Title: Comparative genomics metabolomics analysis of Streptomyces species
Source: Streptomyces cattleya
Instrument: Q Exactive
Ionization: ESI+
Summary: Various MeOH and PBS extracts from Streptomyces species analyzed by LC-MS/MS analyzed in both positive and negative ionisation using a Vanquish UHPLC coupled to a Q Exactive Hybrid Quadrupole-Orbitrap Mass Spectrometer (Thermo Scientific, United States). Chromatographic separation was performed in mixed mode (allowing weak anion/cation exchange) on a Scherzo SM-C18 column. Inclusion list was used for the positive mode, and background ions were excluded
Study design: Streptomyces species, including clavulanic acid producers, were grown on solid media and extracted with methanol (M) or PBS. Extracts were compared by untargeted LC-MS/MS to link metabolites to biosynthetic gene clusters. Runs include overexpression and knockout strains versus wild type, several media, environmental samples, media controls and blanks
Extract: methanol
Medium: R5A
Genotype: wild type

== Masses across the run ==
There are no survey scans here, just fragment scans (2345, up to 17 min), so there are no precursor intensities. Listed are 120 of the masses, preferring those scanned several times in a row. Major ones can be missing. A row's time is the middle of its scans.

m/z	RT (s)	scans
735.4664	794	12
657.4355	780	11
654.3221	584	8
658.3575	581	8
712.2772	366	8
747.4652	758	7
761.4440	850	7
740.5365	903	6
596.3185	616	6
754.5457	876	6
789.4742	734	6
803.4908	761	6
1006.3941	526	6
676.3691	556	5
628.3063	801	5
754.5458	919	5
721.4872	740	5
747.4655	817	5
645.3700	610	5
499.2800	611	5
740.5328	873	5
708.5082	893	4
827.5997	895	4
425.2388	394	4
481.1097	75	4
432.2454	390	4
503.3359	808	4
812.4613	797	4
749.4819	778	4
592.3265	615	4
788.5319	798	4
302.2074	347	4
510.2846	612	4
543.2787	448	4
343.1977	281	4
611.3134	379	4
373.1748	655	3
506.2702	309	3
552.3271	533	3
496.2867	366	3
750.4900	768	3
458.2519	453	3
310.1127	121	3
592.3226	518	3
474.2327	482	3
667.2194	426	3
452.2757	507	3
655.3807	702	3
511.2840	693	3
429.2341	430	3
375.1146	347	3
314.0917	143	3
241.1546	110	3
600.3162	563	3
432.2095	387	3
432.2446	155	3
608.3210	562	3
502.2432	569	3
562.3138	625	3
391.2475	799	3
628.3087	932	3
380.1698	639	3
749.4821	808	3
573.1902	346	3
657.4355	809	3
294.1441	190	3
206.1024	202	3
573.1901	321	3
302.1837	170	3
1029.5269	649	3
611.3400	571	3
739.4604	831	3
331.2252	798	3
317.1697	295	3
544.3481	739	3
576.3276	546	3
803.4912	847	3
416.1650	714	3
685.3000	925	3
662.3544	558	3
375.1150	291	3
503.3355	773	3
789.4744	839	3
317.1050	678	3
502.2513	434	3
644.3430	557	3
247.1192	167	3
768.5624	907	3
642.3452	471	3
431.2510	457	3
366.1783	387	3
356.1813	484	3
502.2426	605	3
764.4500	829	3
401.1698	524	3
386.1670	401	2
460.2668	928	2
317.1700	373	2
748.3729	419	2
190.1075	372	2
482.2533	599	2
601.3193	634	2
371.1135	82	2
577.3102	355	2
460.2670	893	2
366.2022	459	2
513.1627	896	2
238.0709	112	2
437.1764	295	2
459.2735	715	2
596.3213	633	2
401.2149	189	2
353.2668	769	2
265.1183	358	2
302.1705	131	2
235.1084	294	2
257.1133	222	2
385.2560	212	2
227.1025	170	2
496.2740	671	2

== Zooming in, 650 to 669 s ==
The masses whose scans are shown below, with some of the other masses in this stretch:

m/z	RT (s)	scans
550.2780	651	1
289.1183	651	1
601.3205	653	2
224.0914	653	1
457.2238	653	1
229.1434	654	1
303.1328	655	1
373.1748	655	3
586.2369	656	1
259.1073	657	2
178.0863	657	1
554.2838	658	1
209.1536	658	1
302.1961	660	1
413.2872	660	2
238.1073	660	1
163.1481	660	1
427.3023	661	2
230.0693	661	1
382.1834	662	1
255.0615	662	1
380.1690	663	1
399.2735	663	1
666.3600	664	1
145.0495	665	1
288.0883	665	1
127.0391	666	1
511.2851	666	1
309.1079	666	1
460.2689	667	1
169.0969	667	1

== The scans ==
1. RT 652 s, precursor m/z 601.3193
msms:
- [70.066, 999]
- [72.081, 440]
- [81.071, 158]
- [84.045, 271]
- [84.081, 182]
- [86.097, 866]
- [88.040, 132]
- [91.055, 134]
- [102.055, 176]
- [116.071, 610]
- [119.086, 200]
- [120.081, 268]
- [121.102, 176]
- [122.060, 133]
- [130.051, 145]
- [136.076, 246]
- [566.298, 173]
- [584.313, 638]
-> Low-mass fragments fit 136.076 C8H10NO+, 120.081 C8H10N+, 119.086 C9H11+, 116.071 C5H10NO2+, 86.097 C5H12N+. Often a marker: 136.076 (tyrosine immonium), 120.081 (phenylalanine immonium), 86.097 (leucine or isoleucine immonium); isomers are possible.

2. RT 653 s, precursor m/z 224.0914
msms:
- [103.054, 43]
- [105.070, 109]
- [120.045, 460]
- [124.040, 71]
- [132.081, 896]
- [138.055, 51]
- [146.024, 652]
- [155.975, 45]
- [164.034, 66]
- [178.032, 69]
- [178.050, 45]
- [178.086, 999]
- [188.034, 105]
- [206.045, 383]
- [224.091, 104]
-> Ion formula probably C11H14NO4+. Another ion of the same compound would help confirm this. (p = 0.63)

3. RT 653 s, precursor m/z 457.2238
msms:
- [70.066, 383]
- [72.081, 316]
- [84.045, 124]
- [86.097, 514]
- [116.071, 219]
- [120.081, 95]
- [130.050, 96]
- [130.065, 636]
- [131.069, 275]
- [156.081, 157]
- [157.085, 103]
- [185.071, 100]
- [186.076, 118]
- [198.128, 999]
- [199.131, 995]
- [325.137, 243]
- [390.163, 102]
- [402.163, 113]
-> Low-mass fragments fit 156.081 C11H10N+, 130.065 C9H8N+, 116.071 C5H10NO2+, 86.097 C5H12N+, 84.045 C4H6NO+. Often a marker: 130.065 (indole methylene), 86.097 (leucine or isoleucine immonium); isomers are possible.

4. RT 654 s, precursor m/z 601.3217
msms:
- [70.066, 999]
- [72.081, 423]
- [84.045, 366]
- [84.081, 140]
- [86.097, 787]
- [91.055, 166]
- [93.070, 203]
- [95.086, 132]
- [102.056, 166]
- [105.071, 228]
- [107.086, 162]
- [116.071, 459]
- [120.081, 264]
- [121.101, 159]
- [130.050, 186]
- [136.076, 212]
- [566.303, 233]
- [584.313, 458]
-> Low-mass fragments fit 136.076 C8H10NO+, 120.081 C8H10N+, 116.071 C5H10NO2+, 93.070 C7H9+, 86.097 C5H12N+. Often a marker: 136.076 (tyrosine immonium), 120.081 (phenylalanine immonium), 86.097 (leucine or isoleucine immonium); isomers are possible.

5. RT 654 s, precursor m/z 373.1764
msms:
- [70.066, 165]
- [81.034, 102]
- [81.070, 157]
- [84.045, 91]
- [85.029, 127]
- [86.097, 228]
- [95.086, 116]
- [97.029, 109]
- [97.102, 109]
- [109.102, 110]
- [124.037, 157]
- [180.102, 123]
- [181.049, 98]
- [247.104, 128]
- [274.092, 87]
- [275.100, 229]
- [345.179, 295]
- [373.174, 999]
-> Low-mass fragments fit 109.102 C8H13+, 95.086 C7H11+, 86.097 C5H12N+, 85.029 C4H5O2+, 81.070 C6H9+. Often a marker: 86.097 (leucine or isoleucine immonium); isomers are possible.

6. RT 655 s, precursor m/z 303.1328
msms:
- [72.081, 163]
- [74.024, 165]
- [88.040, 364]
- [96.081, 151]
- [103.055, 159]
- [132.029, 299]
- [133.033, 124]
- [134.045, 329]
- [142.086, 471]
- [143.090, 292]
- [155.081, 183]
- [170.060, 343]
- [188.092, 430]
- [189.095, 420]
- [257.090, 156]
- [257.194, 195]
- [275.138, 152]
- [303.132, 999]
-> Mass differences fit CO to 275.138, C2H6O to 257.090. Low-mass fragments fit 155.081 C7H11N2O2+, 142.086 C7H12NO2+, 103.055 C8H7+, 88.040 C3H6NO2+.

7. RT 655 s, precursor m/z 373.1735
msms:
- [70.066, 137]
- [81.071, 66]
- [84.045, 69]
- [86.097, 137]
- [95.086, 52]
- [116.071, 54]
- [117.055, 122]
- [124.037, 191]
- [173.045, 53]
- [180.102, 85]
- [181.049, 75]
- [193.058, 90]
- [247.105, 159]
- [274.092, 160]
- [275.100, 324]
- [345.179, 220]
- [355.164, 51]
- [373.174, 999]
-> Mass differences fit H2O to 355.164, CO to 345.179. Low-mass fragments fit 117.055 C5H9O3+, 116.071 C5H10NO2+, 86.097 C5H12N+, 84.045 C4H6NO+, 81.071 C6H9+. Often a marker: 86.097 (leucine or isoleucine immonium), 84.045 (glutamate or glutamine fragment); isomers are possible. Formula candidates: C18H26N2NaO5+, score 0.22.

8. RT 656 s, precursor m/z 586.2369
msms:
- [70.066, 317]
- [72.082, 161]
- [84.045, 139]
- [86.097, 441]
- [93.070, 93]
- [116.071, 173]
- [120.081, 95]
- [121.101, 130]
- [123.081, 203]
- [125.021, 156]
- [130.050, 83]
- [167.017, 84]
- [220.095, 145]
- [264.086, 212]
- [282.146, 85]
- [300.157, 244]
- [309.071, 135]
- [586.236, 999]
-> Low-mass fragments fit 123.081 C8H11O+, 121.101 C9H13+, 120.081 C8H10N+, 116.071 C5H10NO2+, 86.097 C5H12N+. Often a marker: 120.081 (phenylalanine immonium), 86.097 (leucine or isoleucine immonium); isomers are possible.

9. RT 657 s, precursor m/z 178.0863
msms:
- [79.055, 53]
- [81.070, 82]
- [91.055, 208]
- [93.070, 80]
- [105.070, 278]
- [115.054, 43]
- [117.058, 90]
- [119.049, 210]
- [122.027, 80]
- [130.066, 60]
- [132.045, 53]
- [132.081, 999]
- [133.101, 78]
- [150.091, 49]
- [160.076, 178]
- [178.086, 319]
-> Composition C10H12NO2+; not identified further. (p = 1.00)

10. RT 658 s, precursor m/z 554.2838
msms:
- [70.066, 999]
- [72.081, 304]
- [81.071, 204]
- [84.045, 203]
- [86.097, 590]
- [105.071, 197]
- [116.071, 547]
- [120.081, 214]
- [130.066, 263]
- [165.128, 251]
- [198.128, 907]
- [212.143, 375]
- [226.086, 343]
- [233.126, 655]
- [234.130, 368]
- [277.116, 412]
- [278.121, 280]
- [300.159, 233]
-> Low-mass fragments fit 165.128 C11H17O+, 130.066 C9H8N+, 120.081 C8H10N+, 116.071 C5H10NO2+, 86.097 C5H12N+. Often a marker: 130.066 (indole methylene), 120.081 (phenylalanine immonium), 86.097 (leucine or isoleucine immonium); isomers are possible.

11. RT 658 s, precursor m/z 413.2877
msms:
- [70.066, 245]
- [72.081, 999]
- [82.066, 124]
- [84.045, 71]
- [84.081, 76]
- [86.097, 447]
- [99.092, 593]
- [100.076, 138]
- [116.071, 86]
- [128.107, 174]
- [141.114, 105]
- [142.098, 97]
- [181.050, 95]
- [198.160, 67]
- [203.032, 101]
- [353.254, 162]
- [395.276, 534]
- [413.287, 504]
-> Assigned product ions: 395.276 C19H35N6O3+, 99.092 C5H11N2+, 86.097 C5H12N+, 72.081 C4H10N+. Likely Leupeptin analogue LVR (or VLR), CC(=O)NC(CC(C)C)C(=O)NC(C(=O)NC(C=O)CCCN=C(N)N)C(C)C or a close isomer (C19H36N6O4, [M+H]+). (p = 0.70)

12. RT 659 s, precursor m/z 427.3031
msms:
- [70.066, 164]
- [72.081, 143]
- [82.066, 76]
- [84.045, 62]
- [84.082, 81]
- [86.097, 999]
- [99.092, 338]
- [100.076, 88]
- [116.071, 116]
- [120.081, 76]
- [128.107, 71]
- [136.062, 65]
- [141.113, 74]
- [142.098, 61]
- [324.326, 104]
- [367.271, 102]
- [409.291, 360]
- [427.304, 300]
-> [M+H]+ of C20H38N6O4: leupeptin, CC(=O)NC(CC(C)C)C(=O)NC(CC(C)C)C(=O)NC(C=O)CCCNC(=N)N, or an isomer much like it. (p = 0.98) Likely class: Carboxylic acids and derivatives.

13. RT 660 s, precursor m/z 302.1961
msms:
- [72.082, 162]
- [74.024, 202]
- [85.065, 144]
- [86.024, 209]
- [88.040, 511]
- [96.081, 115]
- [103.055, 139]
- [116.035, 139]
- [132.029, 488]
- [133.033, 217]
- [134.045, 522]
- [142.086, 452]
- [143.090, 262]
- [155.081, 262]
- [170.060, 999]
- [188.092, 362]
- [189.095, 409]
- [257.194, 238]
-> Ion C15H28NO5+, likely [M+H]+ of C15H27NO5; structure open. (p = 0.83)

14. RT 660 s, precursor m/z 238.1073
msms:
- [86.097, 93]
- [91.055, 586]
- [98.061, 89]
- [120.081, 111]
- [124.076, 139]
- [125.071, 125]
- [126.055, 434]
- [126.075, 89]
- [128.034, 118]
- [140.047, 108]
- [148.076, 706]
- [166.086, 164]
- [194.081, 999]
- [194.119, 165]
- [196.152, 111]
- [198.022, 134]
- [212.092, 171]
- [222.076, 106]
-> Composition C12H16NO4+; not identified further. (p = 0.96)

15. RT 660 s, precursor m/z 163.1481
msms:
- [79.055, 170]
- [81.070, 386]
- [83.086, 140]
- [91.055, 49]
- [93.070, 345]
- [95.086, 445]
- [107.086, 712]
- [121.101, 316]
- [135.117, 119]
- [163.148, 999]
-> Composition C12H19+; not identified further. (p = 1.00)

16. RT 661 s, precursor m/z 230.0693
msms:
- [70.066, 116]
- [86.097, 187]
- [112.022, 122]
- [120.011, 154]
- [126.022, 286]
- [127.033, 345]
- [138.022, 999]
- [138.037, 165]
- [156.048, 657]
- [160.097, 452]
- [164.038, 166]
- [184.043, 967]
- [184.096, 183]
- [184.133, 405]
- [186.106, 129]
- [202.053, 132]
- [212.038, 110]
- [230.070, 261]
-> Fragment formulas: 164.038 C5H10NO3S+, 138.022 C3H8NO3S+, 126.022 C2H8NO3S+, 120.011 C3H6NO2S+, 112.022 C5H6NS+, 86.097 C5H12N+. [M+H]+ of C6H15NO6S, probably TES, O=S(=O)(O)CCNC(CO)(CO)CO. Some main peaks are unassigned, so the spectrum may be mixed.

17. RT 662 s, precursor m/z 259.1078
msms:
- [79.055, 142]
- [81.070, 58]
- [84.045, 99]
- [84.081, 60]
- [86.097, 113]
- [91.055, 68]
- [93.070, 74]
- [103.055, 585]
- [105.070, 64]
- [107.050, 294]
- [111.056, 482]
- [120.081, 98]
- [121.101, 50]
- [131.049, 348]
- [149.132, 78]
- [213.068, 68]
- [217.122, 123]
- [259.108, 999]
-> Ion C14H15N2O3+, likely [M+H]+ of C14H14N2O3; structure open. (p = 0.83)

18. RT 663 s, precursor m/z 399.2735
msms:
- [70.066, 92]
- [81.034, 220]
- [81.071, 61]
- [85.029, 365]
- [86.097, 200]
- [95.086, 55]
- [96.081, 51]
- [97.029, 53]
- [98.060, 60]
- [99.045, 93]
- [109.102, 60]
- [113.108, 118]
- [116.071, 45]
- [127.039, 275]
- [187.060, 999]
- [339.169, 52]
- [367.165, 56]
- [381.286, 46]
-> Low-mass fragments fit 127.039 C6H7O3+, 113.108 C6H13N2+, 86.097 C5H12N+, 85.029 C4H5O2+, 81.034 C5H5O+. Often a marker: 86.097 (leucine or isoleucine immonium); isomers are possible.

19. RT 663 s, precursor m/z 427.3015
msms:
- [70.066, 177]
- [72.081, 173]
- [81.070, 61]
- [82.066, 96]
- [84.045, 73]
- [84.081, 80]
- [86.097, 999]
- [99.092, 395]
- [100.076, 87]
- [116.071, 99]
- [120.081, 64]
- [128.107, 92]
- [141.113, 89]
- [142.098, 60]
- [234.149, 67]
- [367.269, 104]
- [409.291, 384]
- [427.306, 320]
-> [M+H]+ of C20H38N6O4: leupeptin, CC(=O)NC(CC(C)C)C(=O)NC(CC(C)C)C(=O)NC(C=O)CCCNC(=N)N, or an isomer much like it. (p = 0.99) Likely class: Carboxylic acids and derivatives.

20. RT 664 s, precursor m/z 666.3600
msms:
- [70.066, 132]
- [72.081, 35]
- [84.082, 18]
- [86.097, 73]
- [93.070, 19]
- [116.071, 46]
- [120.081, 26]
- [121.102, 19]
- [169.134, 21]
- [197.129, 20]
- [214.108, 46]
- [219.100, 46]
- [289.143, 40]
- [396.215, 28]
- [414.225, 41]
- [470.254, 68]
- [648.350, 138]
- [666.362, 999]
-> Mass differences fit H2O to 648.350. Low-mass fragments fit 169.134 C9H17N2O+, 121.102 C9H13+, 120.081 C8H10N+, 116.071 C5H10NO2+, 93.070 C7H9+. Often a marker: 120.081 (phenylalanine immonium); isomers are possible.

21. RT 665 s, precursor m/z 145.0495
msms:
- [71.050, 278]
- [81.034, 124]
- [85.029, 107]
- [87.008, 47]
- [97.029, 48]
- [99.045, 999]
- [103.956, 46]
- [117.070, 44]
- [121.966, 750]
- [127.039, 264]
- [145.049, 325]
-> Composition C6H9O4+; not identified further. (p = 1.00)

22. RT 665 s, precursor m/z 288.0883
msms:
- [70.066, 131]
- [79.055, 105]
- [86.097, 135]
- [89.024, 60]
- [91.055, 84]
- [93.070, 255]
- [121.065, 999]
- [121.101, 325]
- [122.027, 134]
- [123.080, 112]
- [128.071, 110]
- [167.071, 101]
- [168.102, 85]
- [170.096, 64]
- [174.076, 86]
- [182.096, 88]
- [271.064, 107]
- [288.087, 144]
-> Low-mass fragments fit 123.080 C8H11O+, 121.101 C9H13+, 121.065 C8H9O+, 93.070 C7H9+, 86.097 C5H12N+.

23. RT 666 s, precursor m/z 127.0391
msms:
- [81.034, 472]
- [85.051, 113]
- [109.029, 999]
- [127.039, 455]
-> Composition C6H7O3+; not identified further. (p = 1.00)

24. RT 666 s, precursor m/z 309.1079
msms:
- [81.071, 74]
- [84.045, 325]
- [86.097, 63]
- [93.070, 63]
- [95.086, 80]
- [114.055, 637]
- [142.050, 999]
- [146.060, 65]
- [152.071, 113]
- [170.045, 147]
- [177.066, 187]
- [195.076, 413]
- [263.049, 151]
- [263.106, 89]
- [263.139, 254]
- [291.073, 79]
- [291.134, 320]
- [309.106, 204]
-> Fragment formulas: 195.076 C9H11N2O3+, 142.050 C6H8NO3+, 114.055 C5H8NO2+, 84.045 C4H6NO+. Ion formula probably C14H17N2O6+. (p = 0.84)

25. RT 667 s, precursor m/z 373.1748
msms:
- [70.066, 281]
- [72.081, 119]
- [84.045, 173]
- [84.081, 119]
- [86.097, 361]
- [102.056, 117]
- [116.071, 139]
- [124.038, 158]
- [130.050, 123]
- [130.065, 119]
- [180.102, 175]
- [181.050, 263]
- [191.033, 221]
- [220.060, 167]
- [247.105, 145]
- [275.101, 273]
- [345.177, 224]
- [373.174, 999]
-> Low-mass fragments fit 130.050 C5H8NO3+, 116.071 C5H10NO2+, 86.097 C5H12N+, 84.081 C5H10N+, 84.045 C4H6NO+. Often a marker: 86.097 (leucine or isoleucine immonium), 84.081 (lysine or pipecolate immonium), 84.045 (glutamate or glutamine fragment); isomers are possible.

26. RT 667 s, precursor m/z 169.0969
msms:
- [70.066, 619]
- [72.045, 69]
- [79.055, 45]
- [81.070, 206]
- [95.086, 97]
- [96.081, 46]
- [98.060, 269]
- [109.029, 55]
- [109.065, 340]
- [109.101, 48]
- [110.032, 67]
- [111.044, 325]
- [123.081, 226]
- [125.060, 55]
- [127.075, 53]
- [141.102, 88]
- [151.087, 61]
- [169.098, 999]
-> Mass differences fit CO to 141.102. Fragment formulas: 111.044 C6H7O2+, 109.065 C7H9O+, 98.060 C5H8NO+, 70.066 C4H8N+. [M+H]+ of C8H12N2O2; best candidate, uncertain: Cyclo(-Ala-Pro), CC1N=C(O)C2CCCN2C1=O. (p = 0.61).
Possible structures for C8H12N2O2 [M+H]+ (probability):
Cyclo(-Ala-Pro), CC1N=C(O)C2CCCN2C1=O, p=0.61
none of these, p=0.39

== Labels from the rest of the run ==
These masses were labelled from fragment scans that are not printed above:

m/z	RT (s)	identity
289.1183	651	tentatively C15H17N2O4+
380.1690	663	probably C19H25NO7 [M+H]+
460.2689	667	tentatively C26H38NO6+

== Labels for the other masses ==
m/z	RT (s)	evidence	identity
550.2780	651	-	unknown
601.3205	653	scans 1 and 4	unknown
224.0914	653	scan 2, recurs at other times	tentatively C11H14NO4+ (perhaps background, or a peak's tail)
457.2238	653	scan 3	unknown
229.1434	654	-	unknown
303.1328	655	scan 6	unknown
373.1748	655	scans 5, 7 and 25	unknown
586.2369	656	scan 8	unknown
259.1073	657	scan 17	probably C14H14N2O3 [M+H]+
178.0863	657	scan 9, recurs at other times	C10H12NO2+ (perhaps background, or a peak's tail)
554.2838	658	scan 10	unknown
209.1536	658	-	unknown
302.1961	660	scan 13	probably C15H27NO5 [M+H]+
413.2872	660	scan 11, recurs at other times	likely Leupeptin analogue LVR (or VLR) or an isomer, C19H36N6O4 [M+H]+ (perhaps background, or a peak's tail)
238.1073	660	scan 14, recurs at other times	C12H16NO4+ (perhaps background, or a peak's tail)
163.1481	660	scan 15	C12H19+
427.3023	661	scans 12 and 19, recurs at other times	leupeptin or an isomer, C20H38N6O4 [M+H]+ (perhaps background, or a peak's tail)
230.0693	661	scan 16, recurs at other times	likely TES, C6H15NO6S [M+H]+ (the spectrum may be mixed), usually a lab contaminant (perhaps background, or a peak's tail)
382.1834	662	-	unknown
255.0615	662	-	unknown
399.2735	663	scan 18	unknown
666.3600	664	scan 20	unknown
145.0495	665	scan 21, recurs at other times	C6H9O4+ (perhaps background, or a peak's tail)
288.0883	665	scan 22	unknown
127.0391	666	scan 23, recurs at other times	C6H7O3+ (perhaps background, or a peak's tail)
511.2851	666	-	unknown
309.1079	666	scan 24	tentatively C14H17N2O6+
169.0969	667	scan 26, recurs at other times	tentatively Cyclo(-Ala-Pro), C8H12N2O2 [M+H]+ (perhaps background, or a peak's tail)